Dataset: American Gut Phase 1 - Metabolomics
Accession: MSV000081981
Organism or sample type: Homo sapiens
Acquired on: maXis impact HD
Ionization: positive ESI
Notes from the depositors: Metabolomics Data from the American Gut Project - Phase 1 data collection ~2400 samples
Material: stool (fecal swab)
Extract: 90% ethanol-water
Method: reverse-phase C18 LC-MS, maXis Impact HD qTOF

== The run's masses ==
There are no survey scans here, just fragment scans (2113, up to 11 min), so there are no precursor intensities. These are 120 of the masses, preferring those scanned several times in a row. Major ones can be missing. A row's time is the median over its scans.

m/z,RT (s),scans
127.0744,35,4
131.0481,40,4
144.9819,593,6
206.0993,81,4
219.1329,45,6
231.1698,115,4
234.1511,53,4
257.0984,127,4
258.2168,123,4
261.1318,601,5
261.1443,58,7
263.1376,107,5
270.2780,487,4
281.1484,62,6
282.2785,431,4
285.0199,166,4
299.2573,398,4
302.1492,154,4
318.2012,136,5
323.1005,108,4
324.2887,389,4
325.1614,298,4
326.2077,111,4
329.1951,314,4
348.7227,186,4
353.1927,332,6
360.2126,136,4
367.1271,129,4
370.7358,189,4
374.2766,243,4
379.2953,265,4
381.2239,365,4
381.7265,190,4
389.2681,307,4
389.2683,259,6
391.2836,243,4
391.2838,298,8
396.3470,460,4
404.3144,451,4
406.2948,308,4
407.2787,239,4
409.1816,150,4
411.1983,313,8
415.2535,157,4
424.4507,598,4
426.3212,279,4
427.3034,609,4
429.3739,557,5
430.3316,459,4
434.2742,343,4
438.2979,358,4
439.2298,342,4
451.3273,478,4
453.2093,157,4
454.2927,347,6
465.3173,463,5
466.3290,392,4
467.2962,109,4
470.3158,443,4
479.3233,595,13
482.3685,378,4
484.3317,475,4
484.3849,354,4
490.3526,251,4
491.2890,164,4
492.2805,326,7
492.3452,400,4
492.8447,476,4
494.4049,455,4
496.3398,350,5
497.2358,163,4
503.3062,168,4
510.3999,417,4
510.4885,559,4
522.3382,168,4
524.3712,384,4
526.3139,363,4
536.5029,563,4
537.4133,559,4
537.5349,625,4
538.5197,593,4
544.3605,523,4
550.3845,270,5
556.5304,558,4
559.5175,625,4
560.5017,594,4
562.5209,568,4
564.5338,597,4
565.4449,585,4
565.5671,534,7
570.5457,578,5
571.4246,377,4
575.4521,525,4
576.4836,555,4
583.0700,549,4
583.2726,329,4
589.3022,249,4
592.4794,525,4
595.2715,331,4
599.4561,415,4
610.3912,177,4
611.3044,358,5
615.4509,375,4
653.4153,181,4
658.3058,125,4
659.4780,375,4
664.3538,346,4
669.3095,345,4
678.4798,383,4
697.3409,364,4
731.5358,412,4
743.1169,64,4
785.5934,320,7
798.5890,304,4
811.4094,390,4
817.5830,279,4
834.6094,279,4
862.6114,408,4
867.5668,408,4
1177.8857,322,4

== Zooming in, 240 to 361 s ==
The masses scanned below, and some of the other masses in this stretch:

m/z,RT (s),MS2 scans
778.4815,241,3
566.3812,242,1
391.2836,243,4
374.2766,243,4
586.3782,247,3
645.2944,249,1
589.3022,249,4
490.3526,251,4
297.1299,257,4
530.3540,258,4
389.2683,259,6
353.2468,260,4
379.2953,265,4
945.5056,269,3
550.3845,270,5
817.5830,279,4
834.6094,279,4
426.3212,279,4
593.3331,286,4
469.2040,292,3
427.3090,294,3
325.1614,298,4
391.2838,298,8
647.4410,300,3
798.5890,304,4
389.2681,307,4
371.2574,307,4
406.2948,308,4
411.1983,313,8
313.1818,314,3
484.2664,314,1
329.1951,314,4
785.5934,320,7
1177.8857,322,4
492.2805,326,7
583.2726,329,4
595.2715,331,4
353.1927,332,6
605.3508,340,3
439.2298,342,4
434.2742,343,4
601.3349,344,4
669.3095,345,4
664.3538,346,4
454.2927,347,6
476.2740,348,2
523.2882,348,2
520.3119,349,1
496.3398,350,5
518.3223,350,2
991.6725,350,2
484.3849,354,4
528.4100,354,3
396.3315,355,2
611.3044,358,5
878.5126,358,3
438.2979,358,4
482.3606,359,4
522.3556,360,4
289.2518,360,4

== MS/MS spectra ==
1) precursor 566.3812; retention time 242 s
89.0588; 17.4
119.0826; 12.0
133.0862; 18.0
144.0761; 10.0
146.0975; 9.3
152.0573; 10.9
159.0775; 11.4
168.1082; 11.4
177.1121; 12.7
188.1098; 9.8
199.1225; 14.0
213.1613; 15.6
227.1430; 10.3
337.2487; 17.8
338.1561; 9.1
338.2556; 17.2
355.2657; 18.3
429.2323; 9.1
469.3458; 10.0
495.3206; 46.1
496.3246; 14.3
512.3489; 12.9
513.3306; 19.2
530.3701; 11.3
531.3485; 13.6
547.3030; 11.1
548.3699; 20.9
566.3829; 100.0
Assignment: Neutral losses: H2O to 548.3699, 3 H2O to 512.3489. By mass alone: 89.0588 C4H9O2+.

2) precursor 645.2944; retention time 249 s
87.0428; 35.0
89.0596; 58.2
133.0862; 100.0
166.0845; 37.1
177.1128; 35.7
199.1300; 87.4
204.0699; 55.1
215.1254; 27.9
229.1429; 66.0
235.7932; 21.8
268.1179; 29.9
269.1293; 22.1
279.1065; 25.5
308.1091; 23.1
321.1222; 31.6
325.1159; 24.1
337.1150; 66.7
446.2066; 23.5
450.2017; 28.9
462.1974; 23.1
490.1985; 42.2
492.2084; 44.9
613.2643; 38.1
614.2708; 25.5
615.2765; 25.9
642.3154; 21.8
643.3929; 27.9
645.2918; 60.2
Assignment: Neutral losses: CH4O to 613.2643. By mass alone: 89.0596 C4H9O2+, 87.0428 C4H7O2+.

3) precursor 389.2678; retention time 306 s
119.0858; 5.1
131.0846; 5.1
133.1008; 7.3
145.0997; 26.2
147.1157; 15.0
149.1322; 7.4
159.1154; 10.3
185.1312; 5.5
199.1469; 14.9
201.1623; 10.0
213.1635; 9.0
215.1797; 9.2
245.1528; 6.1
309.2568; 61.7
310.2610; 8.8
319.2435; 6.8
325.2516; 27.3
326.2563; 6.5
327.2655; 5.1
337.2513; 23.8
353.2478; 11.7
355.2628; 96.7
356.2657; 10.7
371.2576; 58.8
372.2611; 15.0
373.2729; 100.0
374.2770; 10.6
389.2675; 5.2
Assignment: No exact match. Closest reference: methyl (3alpha)-3-hydroxy-12-oxocholan-24-oate, COC(=O)CCC(C)C1CCC2C3CCC4CC(O)CCC4(C)C3CC(=O)C12C ([M+H]+ 405.2999), shifted by -16.0313 (-CH4). Ion C24H37O4+, neutral C24H36O4. The link is tentative.
Peak formulas, by exact mass: 389.2675 C24H37O4+ precursor; 371.2576 C24H35O3+ (loss of H2O); 327.2655 C23H35O+ (loss of CH2O3); 309.2568 C23H33+ (loss of CH4O4); 245.1528 C16H21O2+; 213.1635 C16H21+; 201.1623 C15H21+; 199.1469 C15H19+; 185.1312 C14H17+; 159.1154 C12H15+; 149.1322 C11H17+; 147.1157 C11H15+; 145.0997 C11H13+; 133.1008 C10H13+; 131.0846 C10H11+

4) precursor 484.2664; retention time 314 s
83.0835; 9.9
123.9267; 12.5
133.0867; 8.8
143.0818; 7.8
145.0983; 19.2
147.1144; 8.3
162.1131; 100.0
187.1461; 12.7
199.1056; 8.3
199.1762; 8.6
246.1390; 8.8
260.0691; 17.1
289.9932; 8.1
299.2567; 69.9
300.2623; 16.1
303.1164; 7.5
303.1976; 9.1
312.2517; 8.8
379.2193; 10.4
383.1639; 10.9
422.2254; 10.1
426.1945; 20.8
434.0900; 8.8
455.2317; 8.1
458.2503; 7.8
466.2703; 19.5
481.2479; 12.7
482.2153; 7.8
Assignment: Best ion formula, uncertain: C21H43NO9P+. This scan alone may not settle the call.

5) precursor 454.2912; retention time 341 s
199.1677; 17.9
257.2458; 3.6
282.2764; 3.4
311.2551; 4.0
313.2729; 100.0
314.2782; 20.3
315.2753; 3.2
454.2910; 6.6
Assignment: Fragments are those of a lysophosphatidylethanolamine. Mass fits LPE 16:0, C21H44NO7P, as [M+H]+.
Peak formulas, by exact mass: 454.2910 C21H45NO7P+ precursor; 313.2729 C19H37O3+; 199.1677 C12H23O2+

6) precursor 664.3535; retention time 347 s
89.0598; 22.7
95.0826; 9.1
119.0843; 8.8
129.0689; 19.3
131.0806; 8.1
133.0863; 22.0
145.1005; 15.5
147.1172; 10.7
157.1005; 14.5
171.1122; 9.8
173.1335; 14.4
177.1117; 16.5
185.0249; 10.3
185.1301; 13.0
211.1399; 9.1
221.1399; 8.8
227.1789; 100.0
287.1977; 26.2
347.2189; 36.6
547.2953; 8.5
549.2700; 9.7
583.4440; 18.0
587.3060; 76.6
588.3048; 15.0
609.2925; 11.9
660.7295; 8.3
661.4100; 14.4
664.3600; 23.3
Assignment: Best ion formula, uncertain: C31H54NO14+. Another ion of the same compound would help confirm this. (p = 0.77).
Peak formulas, by exact mass: 609.2925 C27H47NO14+•; 587.3060 C29H47O12+ (loss of C2H7NO2); 347.2189 C21H31O4+; 287.1977 C19H27O2+; 227.1789 C17H23+; 185.1301 C14H17+; 177.1117 C8H17O4+; 157.1005 C12H13+; 145.1005 C11H13+; 129.0689 C10H9+; 119.0843 C9H11+; 89.0598 C4H9O2+

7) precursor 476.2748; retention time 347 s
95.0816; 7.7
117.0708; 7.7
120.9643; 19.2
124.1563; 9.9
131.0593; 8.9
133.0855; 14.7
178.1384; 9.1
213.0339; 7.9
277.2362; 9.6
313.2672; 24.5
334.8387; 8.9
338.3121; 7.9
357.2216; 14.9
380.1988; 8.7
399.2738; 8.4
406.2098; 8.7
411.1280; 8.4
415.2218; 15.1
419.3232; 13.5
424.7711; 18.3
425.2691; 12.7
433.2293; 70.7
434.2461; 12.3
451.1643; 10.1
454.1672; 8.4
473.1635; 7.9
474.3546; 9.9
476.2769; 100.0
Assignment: Elutes with scan 5, and together they fit one molecule, C21H44NO7P, as [M+H]+ there and [M+Na]+ here. From this scan alone: By mass alone: 133.0855 C6H13O3+, 131.0593 C8H7N2+.

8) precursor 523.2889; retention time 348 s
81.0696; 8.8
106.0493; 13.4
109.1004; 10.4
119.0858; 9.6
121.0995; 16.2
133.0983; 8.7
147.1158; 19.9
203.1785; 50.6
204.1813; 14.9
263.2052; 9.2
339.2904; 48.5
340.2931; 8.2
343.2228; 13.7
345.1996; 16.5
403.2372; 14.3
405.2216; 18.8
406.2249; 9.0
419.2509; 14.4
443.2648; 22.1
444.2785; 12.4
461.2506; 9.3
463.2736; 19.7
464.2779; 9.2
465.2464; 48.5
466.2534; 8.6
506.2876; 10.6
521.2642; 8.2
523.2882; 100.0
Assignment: Best ion formula, uncertain: C26H44NaO9+. This scan alone may not settle the call.

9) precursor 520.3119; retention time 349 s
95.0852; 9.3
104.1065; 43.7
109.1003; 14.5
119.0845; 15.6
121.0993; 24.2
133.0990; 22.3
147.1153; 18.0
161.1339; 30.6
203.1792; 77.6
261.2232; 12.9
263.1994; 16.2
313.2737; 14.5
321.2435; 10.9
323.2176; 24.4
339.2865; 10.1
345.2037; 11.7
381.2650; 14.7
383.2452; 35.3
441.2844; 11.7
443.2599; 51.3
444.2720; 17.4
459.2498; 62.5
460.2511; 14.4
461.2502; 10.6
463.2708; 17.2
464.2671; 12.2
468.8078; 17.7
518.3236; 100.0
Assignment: Best ion formula, uncertain: C25H46NO10+. This scan alone may not settle the call.

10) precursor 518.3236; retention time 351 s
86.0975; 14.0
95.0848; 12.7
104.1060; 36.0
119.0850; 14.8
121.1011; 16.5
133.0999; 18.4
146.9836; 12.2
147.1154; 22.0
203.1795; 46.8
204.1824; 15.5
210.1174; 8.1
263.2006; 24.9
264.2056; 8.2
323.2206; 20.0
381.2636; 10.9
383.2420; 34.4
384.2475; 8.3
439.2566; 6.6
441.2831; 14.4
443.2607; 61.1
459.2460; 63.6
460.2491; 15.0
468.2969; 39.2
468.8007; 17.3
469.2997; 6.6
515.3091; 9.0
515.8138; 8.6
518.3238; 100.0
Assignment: Neutral losses: C3H9N to 459.2460. By mass alone: 147.1154 C11H15+, 133.0999 C10H13+, 121.1011 C9H13+, 119.0850 C9H11+, 104.1060 C5H14NO+, 95.0848 C7H11+.

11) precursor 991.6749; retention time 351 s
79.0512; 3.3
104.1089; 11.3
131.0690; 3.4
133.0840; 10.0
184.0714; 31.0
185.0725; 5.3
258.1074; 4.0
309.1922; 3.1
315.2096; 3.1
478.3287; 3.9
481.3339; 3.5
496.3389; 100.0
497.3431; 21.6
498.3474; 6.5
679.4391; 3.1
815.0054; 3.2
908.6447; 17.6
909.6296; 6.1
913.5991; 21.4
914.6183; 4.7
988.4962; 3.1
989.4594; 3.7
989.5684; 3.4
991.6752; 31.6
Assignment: A weak lead: LPC 16:0, C24H50NO7P, [2M+H]+. Another ion of the same compound would help confirm this. (p = 0.70).
Peak formulas, by exact mass: 991.6752 C48H101N2O14P2+ precursor; 914.6183 C46H94NO12P2+ (loss of C2H7NO2); 913.5991 C45H91N2O12P2+; 258.1074 C8H21NO6P+; 184.0714 C5H15NO4P+

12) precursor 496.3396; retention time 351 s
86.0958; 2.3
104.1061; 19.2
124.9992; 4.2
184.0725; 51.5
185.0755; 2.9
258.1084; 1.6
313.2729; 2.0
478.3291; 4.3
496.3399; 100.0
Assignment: Comes out with scan 11, and together they fit one molecule, C24H50NO7P, as [2M+H]+ there and [M+H]+ here. Fragments are those of a lysophosphatidylcholine. Mass fits LPC 16:0, C24H50NO7P, as [M+H]+.
Peak formulas, by exact mass: 496.3399 C24H51NO7P+ precursor; 478.3291 C24H49NO6P+ (loss of H2O); 184.0725 C5H15NO4P+; 124.9992 C2H6O4P+; 104.1061 C5H14NO+; 86.0958 C5H12N+

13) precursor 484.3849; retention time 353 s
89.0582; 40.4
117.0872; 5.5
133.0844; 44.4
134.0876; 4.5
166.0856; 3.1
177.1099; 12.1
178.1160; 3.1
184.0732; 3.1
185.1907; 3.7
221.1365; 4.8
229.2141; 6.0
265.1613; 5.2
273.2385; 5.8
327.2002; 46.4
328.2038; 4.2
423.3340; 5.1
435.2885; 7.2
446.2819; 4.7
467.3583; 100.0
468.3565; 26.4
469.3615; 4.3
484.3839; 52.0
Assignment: C24H54NO8+; most likely C24H50O8 as [M+NH4]+. No structure assigned. This scan alone may not settle the call. (p = 0.70).
Chance of each structure for C24H50O8 [M+NH4]+: CCCCCCCCCCOCCOCCOCCOCCOCCOCCOCCO, p=0.24; CCCCCCCCCCC(O)COCCOCCOCCOCCOCCOCCO, p=0.04; other, p=0.72
Peak formulas, by exact mass: 484.3839 C24H54NO8+ precursor; 327.2002 C14H31O8+; 265.1613 C12H25O6+; 229.2141 C14H29O2+; 221.1365 C10H21O5+; 177.1099 C8H17O4+; 133.0844 C6H13O3+; 89.0582 C4H9O2+

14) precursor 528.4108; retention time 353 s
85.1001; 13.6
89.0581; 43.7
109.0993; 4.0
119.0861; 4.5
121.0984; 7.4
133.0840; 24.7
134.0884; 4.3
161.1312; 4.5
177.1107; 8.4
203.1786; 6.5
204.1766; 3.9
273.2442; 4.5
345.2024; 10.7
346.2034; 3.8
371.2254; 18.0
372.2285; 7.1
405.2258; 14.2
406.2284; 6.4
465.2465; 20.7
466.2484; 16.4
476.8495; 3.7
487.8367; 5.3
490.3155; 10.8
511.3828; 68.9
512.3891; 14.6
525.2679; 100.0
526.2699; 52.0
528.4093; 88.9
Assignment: C26H58NO9+; most likely C26H54O9 as [M+NH4]+. No structure assigned.

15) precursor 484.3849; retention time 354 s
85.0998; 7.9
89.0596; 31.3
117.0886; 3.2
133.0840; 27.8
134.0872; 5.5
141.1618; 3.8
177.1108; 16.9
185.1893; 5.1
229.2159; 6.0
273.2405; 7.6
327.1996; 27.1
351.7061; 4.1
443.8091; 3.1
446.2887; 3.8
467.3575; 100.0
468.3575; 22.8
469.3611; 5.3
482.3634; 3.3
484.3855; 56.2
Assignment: Formula candidates: C23H55N3O5P+ 0.20. Neutral losses: NH3 to 467.3575. By mass alone: 89.0596 C4H9O2+, 85.0998 C6H13+.

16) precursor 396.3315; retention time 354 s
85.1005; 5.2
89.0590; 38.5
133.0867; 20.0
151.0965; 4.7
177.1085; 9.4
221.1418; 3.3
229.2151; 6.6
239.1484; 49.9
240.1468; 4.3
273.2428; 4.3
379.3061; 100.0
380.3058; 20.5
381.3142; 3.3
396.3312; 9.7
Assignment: Composition C20H46NO6+; not identified further. This scan alone may not settle the call.

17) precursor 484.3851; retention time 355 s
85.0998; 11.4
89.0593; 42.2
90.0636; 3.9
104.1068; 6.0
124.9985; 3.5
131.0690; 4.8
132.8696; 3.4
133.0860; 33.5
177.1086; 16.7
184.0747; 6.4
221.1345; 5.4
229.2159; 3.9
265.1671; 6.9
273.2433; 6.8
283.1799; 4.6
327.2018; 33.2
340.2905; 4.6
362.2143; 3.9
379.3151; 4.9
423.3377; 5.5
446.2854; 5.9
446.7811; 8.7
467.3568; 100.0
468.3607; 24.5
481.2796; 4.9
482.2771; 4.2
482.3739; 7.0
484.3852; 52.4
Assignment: Formula candidates: C23H55N3O5P+ 0.27. Neutral losses: NH3 to 467.3568. By mass alone: 133.0860 C6H13O3+, 104.1068 C5H14NO+, 89.0593 C4H9O2+, 85.0998 C6H13+.

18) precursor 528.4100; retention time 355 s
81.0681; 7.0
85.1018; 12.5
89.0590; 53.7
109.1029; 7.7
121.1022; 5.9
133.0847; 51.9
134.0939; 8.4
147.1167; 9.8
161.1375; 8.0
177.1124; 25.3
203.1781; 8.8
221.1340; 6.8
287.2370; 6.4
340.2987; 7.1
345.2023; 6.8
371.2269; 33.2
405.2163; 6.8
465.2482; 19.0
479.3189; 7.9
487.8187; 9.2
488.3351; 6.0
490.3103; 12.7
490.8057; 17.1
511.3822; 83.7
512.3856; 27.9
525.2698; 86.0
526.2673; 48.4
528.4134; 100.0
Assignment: Neutral losses: NH3 to 511.3822. By mass alone: 147.1167 C11H15+, 89.0590 C4H9O2+.

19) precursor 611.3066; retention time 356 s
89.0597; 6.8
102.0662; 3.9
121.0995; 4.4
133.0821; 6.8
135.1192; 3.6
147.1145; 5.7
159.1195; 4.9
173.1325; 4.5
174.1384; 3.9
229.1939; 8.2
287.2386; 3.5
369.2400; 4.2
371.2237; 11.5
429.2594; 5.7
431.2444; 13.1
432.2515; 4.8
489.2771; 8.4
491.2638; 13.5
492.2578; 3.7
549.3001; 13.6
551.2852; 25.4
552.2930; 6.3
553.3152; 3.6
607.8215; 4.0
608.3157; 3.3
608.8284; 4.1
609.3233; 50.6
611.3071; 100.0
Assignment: By mass alone: 89.0597 C4H9O2+.

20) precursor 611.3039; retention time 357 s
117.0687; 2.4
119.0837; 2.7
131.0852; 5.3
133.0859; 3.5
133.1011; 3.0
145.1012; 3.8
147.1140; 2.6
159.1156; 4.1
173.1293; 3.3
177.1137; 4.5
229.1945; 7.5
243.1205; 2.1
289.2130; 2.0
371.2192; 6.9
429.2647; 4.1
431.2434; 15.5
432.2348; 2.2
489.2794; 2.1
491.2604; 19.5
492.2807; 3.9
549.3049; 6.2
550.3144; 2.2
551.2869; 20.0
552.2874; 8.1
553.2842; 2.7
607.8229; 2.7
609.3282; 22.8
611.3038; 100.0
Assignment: Best ion formula, uncertain: C29H48NaO12+. This scan alone may not settle the call. (p = 0.81).
Peak formulas, by exact mass: 611.3038 C29H48NaO12+ precursor; 431.2434 C18H39O11+; 429.2647 C19H41O10+; 371.2192 C21H32NaO4+; 243.1205 C12H19O5+; 229.1945 C17H25+; 159.1156 C12H15+; 145.1012 C11H13+; 133.1011 C10H13+; 133.0859 C6H13O3+; 131.0852 C10H11+; 119.0837 C9H11+; 117.0687 C9H9+

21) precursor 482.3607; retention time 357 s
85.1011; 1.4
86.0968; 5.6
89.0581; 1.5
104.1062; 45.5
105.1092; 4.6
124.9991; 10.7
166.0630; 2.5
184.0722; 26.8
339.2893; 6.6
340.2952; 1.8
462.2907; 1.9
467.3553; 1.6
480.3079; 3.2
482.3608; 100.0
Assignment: Likely the lipid LPC O-16:0 (C24H52NO6P, [M+H]+). (p = 0.74).
Peak formulas, by exact mass: 339.2893 C21H39O3+; 184.0722 C5H15NO4P+; 124.9991 C2H6O4P+; 104.1062 C5H14NO+; 86.0968 C5H12N+

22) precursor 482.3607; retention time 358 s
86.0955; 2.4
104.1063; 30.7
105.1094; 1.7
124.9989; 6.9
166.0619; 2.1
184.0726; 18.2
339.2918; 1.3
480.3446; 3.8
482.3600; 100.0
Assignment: Likely the lipid LPC O-16:0 (C24H52NO6P, [M+H]+). (p = 0.75).
Peak formulas, by exact mass: 482.3600 C24H53NO6P+ precursor; 184.0726 C5H15NO4P+; 166.0619 C5H13NO3P+; 124.9989 C2H6O4P+; 104.1063 C5H14NO+; 86.0955 C5H12N+

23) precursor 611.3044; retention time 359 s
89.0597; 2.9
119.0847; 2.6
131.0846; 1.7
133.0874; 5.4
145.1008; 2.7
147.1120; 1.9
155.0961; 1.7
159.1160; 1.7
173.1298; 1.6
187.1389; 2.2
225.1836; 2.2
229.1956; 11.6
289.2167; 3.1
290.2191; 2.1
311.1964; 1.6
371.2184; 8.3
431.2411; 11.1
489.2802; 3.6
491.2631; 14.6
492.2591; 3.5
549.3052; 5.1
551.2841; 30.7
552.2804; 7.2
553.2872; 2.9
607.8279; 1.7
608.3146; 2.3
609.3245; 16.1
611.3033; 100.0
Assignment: Best ion formula, uncertain: C29H48NaO12+. This scan alone may not settle the call.

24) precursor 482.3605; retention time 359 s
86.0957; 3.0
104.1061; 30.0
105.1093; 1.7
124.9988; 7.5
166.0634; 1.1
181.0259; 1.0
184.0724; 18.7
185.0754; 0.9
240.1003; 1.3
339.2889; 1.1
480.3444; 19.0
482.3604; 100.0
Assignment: Likely the lipid LPC O-16:0 (C24H52NO6P, [M+H]+). (p = 0.75).
Peak formulas, by exact mass: 482.3604 C24H53NO6P+ precursor; 184.0724 C5H15NO4P+; 124.9988 C2H6O4P+; 104.1061 C5H14NO+; 86.0957 C5H12N+

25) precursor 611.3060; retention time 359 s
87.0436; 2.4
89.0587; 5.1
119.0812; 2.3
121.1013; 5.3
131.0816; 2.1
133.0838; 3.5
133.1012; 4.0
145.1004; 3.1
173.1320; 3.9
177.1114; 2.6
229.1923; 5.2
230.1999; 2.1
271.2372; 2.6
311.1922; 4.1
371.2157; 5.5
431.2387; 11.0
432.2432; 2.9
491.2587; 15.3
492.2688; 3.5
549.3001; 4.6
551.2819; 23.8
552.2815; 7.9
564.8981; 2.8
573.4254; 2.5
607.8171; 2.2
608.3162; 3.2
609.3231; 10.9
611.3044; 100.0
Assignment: Neutral losses: C2H4O2 to 551.2819, C6H12O6 to 431.2387. By mass alone: 173.1320 C13H17+, 145.1004 C11H13+, 133.1012 C10H13+, 121.1013 C9H13+, 89.0587 C4H9O2+, 87.0436 C4H7O2+.

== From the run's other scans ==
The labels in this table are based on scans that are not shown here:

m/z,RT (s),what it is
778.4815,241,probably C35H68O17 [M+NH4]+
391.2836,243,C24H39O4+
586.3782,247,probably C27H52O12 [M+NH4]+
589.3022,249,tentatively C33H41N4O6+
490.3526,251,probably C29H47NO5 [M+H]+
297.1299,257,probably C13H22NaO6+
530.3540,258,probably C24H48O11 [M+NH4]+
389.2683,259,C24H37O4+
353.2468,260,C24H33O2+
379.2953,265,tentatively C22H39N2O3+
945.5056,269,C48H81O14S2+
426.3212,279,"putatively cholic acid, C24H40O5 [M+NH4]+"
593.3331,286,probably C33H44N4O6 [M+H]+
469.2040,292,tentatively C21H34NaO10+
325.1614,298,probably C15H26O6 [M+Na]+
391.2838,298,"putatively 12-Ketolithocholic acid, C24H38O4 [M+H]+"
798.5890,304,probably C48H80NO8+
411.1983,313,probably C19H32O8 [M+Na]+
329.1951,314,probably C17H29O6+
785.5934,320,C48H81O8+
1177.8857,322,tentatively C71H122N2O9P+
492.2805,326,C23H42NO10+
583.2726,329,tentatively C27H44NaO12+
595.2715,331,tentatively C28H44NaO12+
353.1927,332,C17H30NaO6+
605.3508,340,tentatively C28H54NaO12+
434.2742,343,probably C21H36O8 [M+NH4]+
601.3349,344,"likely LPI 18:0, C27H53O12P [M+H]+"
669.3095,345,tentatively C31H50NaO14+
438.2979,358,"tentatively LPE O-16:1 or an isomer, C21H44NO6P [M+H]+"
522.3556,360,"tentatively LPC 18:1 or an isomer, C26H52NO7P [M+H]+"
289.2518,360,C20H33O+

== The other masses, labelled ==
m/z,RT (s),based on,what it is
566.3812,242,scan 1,unknown
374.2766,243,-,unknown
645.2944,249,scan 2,unknown
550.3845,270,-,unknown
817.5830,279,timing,probably [2M+H]+ of the molecule that gives 426.3212 (putatively cholic acid)
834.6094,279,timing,probably [2M+NH4]+ of the molecule that gives 426.3212 (putatively cholic acid)
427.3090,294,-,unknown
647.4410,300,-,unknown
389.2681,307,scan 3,probably C24H36O4 [M+H]+
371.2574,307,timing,probably [M+H-H2O]+ of the molecule that gives 389.2681 (C24H36O4)
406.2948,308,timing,probably [M+NH4]+ of the molecule that gives 389.2681 (C24H36O4)
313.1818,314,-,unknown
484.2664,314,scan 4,tentatively C21H43NO9P+
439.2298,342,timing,probably [M+Na]+ of the molecule that gives 434.2742 (C21H36O8)
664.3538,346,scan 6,tentatively C31H54NO14+
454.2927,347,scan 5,"LPE 16:0, C21H44NO7P [M+H]+"
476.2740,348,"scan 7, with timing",probably [M+Na]+ of the molecule that gives 454.2927 (LPE 16:0)
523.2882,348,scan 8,tentatively C26H44NaO9+
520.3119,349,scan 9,tentatively C25H46NO10+
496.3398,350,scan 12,"LPC 16:0, C24H50NO7P [M+H]+"
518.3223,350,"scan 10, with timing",probably [M+Na]+ of the molecule that gives 496.3398 (LPC 16:0)
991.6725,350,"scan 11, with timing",probably [2M+H]+ of the molecule that gives 496.3398 (LPC 16:0)
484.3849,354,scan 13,probably C24H50O8 [M+NH4]+
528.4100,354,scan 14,probably C26H54O9 [M+NH4]+
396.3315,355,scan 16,probably C20H46NO6+
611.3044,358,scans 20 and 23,tentatively C29H48NaO12+
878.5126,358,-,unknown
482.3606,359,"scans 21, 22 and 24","likely LPC O-16:0, C24H52NO6P [M+H]+"

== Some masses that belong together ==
- At 279 s, 3 masses probably come from one molecule, putatively cholic acid (C24H40O5): 426.3212 [M+NH4]+, 817.5830 [2M+H]+ and 834.6094 [2M+NH4]+.
- At 307 s, 3 masses probably come from one molecule, C24H36O4: 389.2681 [M+H]+, 406.2948 [M+NH4]+ and 371.2574 [M+H-H2O]+.
- At 343 s, 2 masses probably come from one molecule, C21H36O8: 434.2742 [M+NH4]+ and 439.2298 [M+Na]+.
- At 347 s, 2 masses probably come from one molecule, LPE 16:0 (C21H44NO7P): 454.2927 [M+H]+ and 476.2740 [M+Na]+.
- At 350 s, 3 masses probably come from one molecule, LPC 16:0 (C24H50NO7P): 496.3398 [M+H]+, 518.3223 [M+Na]+ and 991.6725 [2M+H]+.